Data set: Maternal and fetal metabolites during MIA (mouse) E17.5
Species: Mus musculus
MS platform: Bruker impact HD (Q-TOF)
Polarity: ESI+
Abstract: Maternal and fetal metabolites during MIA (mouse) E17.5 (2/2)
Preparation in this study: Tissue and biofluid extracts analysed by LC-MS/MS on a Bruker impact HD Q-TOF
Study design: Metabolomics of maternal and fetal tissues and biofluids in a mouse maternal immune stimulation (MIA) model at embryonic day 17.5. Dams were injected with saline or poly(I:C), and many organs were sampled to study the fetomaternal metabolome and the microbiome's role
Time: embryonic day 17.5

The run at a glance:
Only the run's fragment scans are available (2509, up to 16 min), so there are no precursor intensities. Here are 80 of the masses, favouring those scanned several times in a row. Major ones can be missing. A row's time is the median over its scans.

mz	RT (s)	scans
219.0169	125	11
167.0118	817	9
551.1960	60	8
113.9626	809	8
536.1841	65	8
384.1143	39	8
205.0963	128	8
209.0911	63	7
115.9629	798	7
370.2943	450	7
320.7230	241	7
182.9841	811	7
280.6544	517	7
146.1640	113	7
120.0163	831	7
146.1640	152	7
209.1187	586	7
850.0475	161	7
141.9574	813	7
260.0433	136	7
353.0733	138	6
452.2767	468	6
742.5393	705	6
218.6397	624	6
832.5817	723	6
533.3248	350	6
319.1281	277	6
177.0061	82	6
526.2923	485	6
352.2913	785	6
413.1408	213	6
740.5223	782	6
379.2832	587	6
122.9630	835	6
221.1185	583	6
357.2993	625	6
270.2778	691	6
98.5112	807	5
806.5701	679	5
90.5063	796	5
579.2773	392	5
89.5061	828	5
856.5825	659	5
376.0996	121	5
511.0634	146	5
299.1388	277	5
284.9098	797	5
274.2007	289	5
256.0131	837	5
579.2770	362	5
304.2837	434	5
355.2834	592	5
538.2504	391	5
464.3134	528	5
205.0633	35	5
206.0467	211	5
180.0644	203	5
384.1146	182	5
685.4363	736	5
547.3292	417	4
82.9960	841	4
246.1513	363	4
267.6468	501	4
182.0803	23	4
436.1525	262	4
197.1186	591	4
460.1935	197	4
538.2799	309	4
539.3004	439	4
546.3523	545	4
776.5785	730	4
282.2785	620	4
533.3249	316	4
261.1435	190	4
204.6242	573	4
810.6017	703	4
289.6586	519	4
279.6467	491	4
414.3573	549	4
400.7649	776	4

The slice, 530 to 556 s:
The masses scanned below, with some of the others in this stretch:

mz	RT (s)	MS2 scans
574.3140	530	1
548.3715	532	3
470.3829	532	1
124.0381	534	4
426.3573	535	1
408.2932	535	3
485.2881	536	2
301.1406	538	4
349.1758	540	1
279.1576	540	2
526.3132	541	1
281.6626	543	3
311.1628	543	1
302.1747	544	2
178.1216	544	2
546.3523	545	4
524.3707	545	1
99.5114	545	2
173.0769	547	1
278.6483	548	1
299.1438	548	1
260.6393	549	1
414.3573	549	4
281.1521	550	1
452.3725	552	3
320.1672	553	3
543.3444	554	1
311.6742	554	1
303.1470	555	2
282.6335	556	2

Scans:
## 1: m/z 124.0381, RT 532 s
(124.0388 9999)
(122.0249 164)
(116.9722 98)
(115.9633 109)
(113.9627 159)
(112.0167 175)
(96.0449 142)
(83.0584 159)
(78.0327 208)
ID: C6H6NO2+; most likely C6H5NO2 as [M+H]+. No structure assigned.

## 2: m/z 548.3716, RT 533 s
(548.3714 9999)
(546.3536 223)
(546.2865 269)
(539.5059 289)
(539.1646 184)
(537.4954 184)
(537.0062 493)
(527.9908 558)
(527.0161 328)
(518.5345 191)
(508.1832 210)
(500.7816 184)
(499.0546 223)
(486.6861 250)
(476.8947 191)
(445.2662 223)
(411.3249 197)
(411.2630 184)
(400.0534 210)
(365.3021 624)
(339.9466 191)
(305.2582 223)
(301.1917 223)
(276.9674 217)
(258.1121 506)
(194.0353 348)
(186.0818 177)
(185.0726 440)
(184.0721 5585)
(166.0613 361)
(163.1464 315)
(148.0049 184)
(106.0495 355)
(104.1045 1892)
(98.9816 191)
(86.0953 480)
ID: Likely the lipid LPC 20:2 (C28H54NO7P, [M+H]+). Estimated probability 0.73.
Fragment ions:
- m/z 86.0953 C5H12N+
- m/z 106.0495 C3H8NO3+
- m/z 163.1464 C12H19+
- m/z 166.0613 C5H13NO3P+
- m/z 184.0721 C5H15NO4P+
- m/z 258.1121 C15H16NO3+
- m/z 365.3021 C23H41O3+ (C5H14NO4P lost)
- m/z 548.3714 C28H55NO7P+ precursor

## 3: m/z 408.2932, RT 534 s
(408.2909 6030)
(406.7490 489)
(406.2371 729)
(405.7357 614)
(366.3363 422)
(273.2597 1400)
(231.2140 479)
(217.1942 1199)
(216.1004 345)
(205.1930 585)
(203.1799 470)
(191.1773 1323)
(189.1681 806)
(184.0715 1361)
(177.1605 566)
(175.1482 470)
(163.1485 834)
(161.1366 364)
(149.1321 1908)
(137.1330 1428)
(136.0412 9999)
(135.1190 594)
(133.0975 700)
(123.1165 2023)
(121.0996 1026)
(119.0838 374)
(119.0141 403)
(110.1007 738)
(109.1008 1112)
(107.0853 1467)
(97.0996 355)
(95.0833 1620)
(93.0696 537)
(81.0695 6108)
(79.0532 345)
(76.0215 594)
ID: C24H42NO2S+; most likely C24H41NO2S as [M+H]+. No structure assigned. Estimated probability 0.94. Class: Prenol lipids.
Fragment ions:
- m/z 76.0215 C2H6NS+
- m/z 81.0695 C6H9+
- m/z 93.0696 C7H9+
- m/z 107.0853 C8H11+
- m/z 109.1008 C8H13+
- m/z 121.0996 C9H13+
- m/z 123.1165 C9H15+
- m/z 136.0412 C4H10NO2S+
- m/z 149.1321 C11H17+
- m/z 175.1482 C13H19+
- m/z 205.1930 C15H25+
- m/z 217.1942 C16H25+ (C8H17NO2S lost)
- m/z 231.2140 C14H31S+ (C10H11NO2 lost)
- m/z 273.2597 C17H37S+ (C7H5NO2 lost)
- m/z 408.2909 C24H42NO2S+ precursor
Ranked candidates for C24H41NO2S [M+H]+:
- COC(=O)C(N)CSCC=C(C)CCC=C(C)CCC=C(C)CCC=C(C)C 0.33
- COC(=O)C(CS)NCC=C(C)CCC=C(C)CCC=C(C)CCC=C(C)C 0.05
- COC(=O)C(N)CSC(C=C(C)CCC=C(C)C)CC=C(C)CCC=C(C)C 0.03
- none of these 0.59

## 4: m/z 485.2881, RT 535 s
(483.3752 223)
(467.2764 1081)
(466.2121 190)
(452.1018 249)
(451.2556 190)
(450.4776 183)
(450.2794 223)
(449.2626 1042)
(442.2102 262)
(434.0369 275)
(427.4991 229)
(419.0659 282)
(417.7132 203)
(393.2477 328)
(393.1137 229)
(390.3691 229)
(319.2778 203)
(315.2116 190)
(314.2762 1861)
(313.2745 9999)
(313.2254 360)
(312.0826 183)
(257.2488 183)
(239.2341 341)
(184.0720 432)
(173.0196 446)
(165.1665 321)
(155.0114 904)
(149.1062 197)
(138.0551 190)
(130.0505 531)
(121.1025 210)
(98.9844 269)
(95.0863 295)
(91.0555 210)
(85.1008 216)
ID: Composition C22H46O9P+; not identified further. A better scan would help confirm this.

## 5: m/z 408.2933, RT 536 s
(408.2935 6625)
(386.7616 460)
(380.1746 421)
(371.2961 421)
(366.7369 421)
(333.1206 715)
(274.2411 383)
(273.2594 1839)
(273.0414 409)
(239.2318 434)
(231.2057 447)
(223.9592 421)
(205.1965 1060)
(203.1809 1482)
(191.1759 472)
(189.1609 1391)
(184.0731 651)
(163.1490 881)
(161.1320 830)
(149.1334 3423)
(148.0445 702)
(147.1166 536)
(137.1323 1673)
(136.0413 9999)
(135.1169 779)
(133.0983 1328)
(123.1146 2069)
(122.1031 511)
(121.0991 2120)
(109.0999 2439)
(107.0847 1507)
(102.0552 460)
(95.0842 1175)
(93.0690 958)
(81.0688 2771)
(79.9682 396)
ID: C24H42NO2S+; most likely C24H41NO2S as [M+H]+. No structure assigned. Estimated probability 0.93. Class: Prenol lipids.
Fragment ions:
- m/z 81.0688 C6H9+
- m/z 93.0690 C7H9+
- m/z 95.0842 C7H11+
- m/z 102.0552 C4H8NO2+
- m/z 107.0847 C8H11+
- m/z 109.0999 C8H13+
- m/z 135.1169 C10H15+
- m/z 136.0413 C4H10NO2S+
- m/z 137.1323 C10H17+
- m/z 147.1166 C11H15+
- m/z 161.1320 C12H17+
- m/z 203.1809 C12H27S+
- m/z 273.2594 C17H37S+ (C7H5NO2 lost)
- m/z 408.2935 C24H42NO2S+ precursor
Ranked candidates for C24H41NO2S [M+H]+:
- COC(=O)C(N)CSCC=C(C)CCC=C(C)CCC=C(C)CCC=C(C)C 0.33
- COC(=O)C(CS)NCC=C(C)CCC=C(C)CCC=C(C)CCC=C(C)C 0.05
- COC(=O)C(N)CSC(C=C(C)CCC=C(C)C)CC=C(C)CCC=C(C)C 0.03
- none of these 0.59

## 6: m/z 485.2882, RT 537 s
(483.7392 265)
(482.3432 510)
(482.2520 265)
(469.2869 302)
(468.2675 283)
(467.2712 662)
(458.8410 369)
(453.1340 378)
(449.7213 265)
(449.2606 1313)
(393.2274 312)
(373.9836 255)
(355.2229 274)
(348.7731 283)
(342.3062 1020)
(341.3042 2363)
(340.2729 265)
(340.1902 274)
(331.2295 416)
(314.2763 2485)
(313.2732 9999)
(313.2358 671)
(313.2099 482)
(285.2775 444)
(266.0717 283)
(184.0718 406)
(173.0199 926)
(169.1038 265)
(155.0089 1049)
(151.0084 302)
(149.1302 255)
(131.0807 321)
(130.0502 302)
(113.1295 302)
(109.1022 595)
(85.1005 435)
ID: Likely the lipid LPG 16:0 (C22H45O9P, [M+H]+). Estimated probability 0.74.
Fragment ions:
- m/z 85.1005 C6H13+
- m/z 155.0089 C3H8O5P+
- m/z 173.0199 C3H10O6P+
- m/z 285.2775 C18H37O2+
- m/z 313.2358 C18H33O4+
- m/z 313.2732 C19H37O3+ (C3H9O6P lost)
- m/z 341.3042 C21H41O3+ (CH5O6P lost)

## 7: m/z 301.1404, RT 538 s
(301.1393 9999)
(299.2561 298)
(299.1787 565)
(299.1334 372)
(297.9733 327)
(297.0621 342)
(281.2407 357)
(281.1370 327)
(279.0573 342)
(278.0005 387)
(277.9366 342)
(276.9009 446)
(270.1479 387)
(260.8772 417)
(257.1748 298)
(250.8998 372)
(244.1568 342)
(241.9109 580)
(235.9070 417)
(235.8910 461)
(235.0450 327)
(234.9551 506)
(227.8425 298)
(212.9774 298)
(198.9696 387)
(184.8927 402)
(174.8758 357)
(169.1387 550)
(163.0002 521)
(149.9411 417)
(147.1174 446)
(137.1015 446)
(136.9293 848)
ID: Composition C16H22NaO4+; not identified further. This ion alone may not settle the call.

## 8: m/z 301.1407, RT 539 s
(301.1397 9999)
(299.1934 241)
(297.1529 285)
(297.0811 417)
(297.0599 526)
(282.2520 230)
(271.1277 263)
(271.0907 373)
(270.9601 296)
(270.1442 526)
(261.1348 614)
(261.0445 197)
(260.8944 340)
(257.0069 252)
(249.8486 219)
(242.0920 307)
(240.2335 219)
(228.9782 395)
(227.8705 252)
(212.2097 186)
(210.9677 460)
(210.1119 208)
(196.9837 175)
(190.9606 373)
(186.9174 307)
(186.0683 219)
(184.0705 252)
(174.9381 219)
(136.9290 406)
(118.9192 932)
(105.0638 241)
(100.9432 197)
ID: Best ion formula, uncertain: C16H22NaO4+.

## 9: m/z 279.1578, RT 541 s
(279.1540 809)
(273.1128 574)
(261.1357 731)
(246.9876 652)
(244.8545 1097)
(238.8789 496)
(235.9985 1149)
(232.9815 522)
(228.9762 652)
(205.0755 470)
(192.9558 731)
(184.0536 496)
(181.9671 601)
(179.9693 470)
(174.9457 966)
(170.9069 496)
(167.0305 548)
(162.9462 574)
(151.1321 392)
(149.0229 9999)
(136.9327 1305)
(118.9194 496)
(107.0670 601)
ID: Best ion formula, uncertain: C16H23O4+. Estimated probability 0.51. Class: Benzene and substituted derivatives.
Fragment ions:
- m/z 149.0229 C8H5O3+ (C8H18O lost)

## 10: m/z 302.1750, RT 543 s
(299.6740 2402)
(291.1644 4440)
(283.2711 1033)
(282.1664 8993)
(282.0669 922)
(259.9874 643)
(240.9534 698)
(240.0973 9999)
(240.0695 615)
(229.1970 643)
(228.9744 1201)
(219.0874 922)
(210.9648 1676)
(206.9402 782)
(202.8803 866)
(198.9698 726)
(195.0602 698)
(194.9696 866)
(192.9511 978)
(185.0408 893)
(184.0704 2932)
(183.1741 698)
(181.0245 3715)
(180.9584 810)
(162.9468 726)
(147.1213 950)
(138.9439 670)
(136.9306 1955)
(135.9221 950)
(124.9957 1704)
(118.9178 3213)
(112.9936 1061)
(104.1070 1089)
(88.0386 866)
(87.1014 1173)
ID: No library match. No confident formula. Low-mass fragments fit 104.1070 C5H14NO+, 88.0386 C3H6NO2+.

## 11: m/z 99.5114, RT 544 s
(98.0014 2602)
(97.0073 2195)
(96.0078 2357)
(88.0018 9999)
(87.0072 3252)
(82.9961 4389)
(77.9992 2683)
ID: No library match. No confident formula.

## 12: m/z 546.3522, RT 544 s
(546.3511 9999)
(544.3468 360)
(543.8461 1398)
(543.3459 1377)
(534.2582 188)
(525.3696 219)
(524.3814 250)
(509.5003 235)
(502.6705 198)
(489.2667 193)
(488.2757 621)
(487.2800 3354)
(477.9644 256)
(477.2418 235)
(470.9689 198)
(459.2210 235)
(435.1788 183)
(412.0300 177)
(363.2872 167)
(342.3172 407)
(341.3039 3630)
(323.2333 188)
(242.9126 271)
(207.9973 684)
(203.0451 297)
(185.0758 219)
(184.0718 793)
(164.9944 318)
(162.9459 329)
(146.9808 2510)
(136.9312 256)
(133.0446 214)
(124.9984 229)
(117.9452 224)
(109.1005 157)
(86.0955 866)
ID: A weak lead: LPC 18:0, C26H54NO7P, [M+Na]+. Estimated probability 0.51.
Fragment ions:
- m/z 86.0955 C5H12N+
- m/z 109.1005 C8H13+
- m/z 146.9808 C2H5NaO4P+
- m/z 207.9973 C3H8NNaO6P+
- m/z 323.2333 C16H36O4P+
- m/z 341.3039 C21H41O3+
- m/z 363.2872 C23H39O3+

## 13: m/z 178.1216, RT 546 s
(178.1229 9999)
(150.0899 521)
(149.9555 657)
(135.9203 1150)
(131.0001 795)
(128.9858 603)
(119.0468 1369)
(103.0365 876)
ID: Best ion formula, uncertain: C11H16NO+. A better scan would help confirm this.

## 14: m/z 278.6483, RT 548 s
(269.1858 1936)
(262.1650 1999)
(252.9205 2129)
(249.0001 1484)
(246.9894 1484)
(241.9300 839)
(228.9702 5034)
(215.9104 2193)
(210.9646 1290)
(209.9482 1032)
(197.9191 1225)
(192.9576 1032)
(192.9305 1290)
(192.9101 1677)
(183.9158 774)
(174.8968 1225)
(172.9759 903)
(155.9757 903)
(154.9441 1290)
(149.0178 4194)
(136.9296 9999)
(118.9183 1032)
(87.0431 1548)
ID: Likely inorganic or metal-containing ion. Estimated probability 0.65.

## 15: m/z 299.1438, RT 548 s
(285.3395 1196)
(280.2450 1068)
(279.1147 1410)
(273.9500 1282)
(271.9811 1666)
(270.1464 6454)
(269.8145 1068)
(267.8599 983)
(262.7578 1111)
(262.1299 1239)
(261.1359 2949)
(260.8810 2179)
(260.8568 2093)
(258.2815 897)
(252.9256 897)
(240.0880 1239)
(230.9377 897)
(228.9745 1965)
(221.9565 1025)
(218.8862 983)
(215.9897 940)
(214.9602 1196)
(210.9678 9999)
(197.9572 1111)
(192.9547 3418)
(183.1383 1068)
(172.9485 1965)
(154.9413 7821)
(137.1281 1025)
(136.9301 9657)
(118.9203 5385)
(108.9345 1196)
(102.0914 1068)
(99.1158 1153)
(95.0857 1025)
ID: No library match. No confident formula. Low-mass fragments fit 102.0914 C5H12NO+, 99.1158 C7H15+, 95.0857 C7H11+.

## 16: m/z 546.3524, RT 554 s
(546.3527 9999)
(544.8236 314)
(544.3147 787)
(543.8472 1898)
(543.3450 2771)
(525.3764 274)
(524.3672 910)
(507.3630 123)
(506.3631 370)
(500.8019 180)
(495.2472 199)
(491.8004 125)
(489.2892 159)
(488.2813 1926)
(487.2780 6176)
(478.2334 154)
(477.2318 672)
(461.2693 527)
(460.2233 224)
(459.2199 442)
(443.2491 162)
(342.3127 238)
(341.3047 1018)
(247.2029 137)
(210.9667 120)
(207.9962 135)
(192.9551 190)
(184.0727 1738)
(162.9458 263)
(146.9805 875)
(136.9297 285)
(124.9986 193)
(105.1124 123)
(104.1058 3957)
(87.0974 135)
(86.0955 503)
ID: Likely the lipid LPC 18:0 (C26H54NO7P, [M+Na]+). Estimated probability 0.84.
Fragment ions:
- m/z 86.0955 C5H12N+
- m/z 104.1058 C5H14NO+
- m/z 146.9805 C2H5NaO4P+
- m/z 341.3047 C21H41O3+
- m/z 487.2780 C23H45NaO7P+ (C3H9N lost)
- m/z 546.3527 C26H54NNaO7P+ precursor

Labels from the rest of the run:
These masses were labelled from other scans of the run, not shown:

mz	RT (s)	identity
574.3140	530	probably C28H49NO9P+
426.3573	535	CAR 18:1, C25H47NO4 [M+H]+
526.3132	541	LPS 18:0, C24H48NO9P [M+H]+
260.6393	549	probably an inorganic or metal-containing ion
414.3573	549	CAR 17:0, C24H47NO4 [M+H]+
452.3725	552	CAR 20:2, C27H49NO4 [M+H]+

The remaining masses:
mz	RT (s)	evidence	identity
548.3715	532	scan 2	likely LPC 20:2, C28H54NO7P [M+H]+
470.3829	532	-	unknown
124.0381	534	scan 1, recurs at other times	probably C6H5NO2 [M+H]+ (perhaps background, or a peak's tail)
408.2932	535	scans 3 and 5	probably C24H41NO2S [M+H]+
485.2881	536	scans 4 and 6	likely LPG 16:0, C22H45O9P [M+H]+
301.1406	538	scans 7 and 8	probably C16H22NaO4+
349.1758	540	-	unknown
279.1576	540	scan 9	tentatively C16H23O4+
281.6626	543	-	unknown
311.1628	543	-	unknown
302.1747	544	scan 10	unknown
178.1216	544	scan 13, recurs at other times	tentatively C11H16NO+ (perhaps background, or a peak's tail)
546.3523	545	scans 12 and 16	likely LPC 18:0, C26H54NO7P [M+Na]+
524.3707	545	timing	probably [M+H]+ of the molecule that gives 546.3523 (likely LPC 18:0)
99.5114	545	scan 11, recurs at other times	unknown (perhaps background, or a peak's tail)
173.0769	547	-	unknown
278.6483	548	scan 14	probably an inorganic or metal-containing ion
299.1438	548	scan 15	unknown
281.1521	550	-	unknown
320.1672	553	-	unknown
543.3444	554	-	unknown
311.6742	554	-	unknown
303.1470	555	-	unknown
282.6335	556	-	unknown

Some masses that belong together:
- At 545 s, 2 masses probably come from one molecule, likely LPC 18:0 (C26H54NO7P): 546.3523 [M+Na]+ and 524.3707 [M+H]+.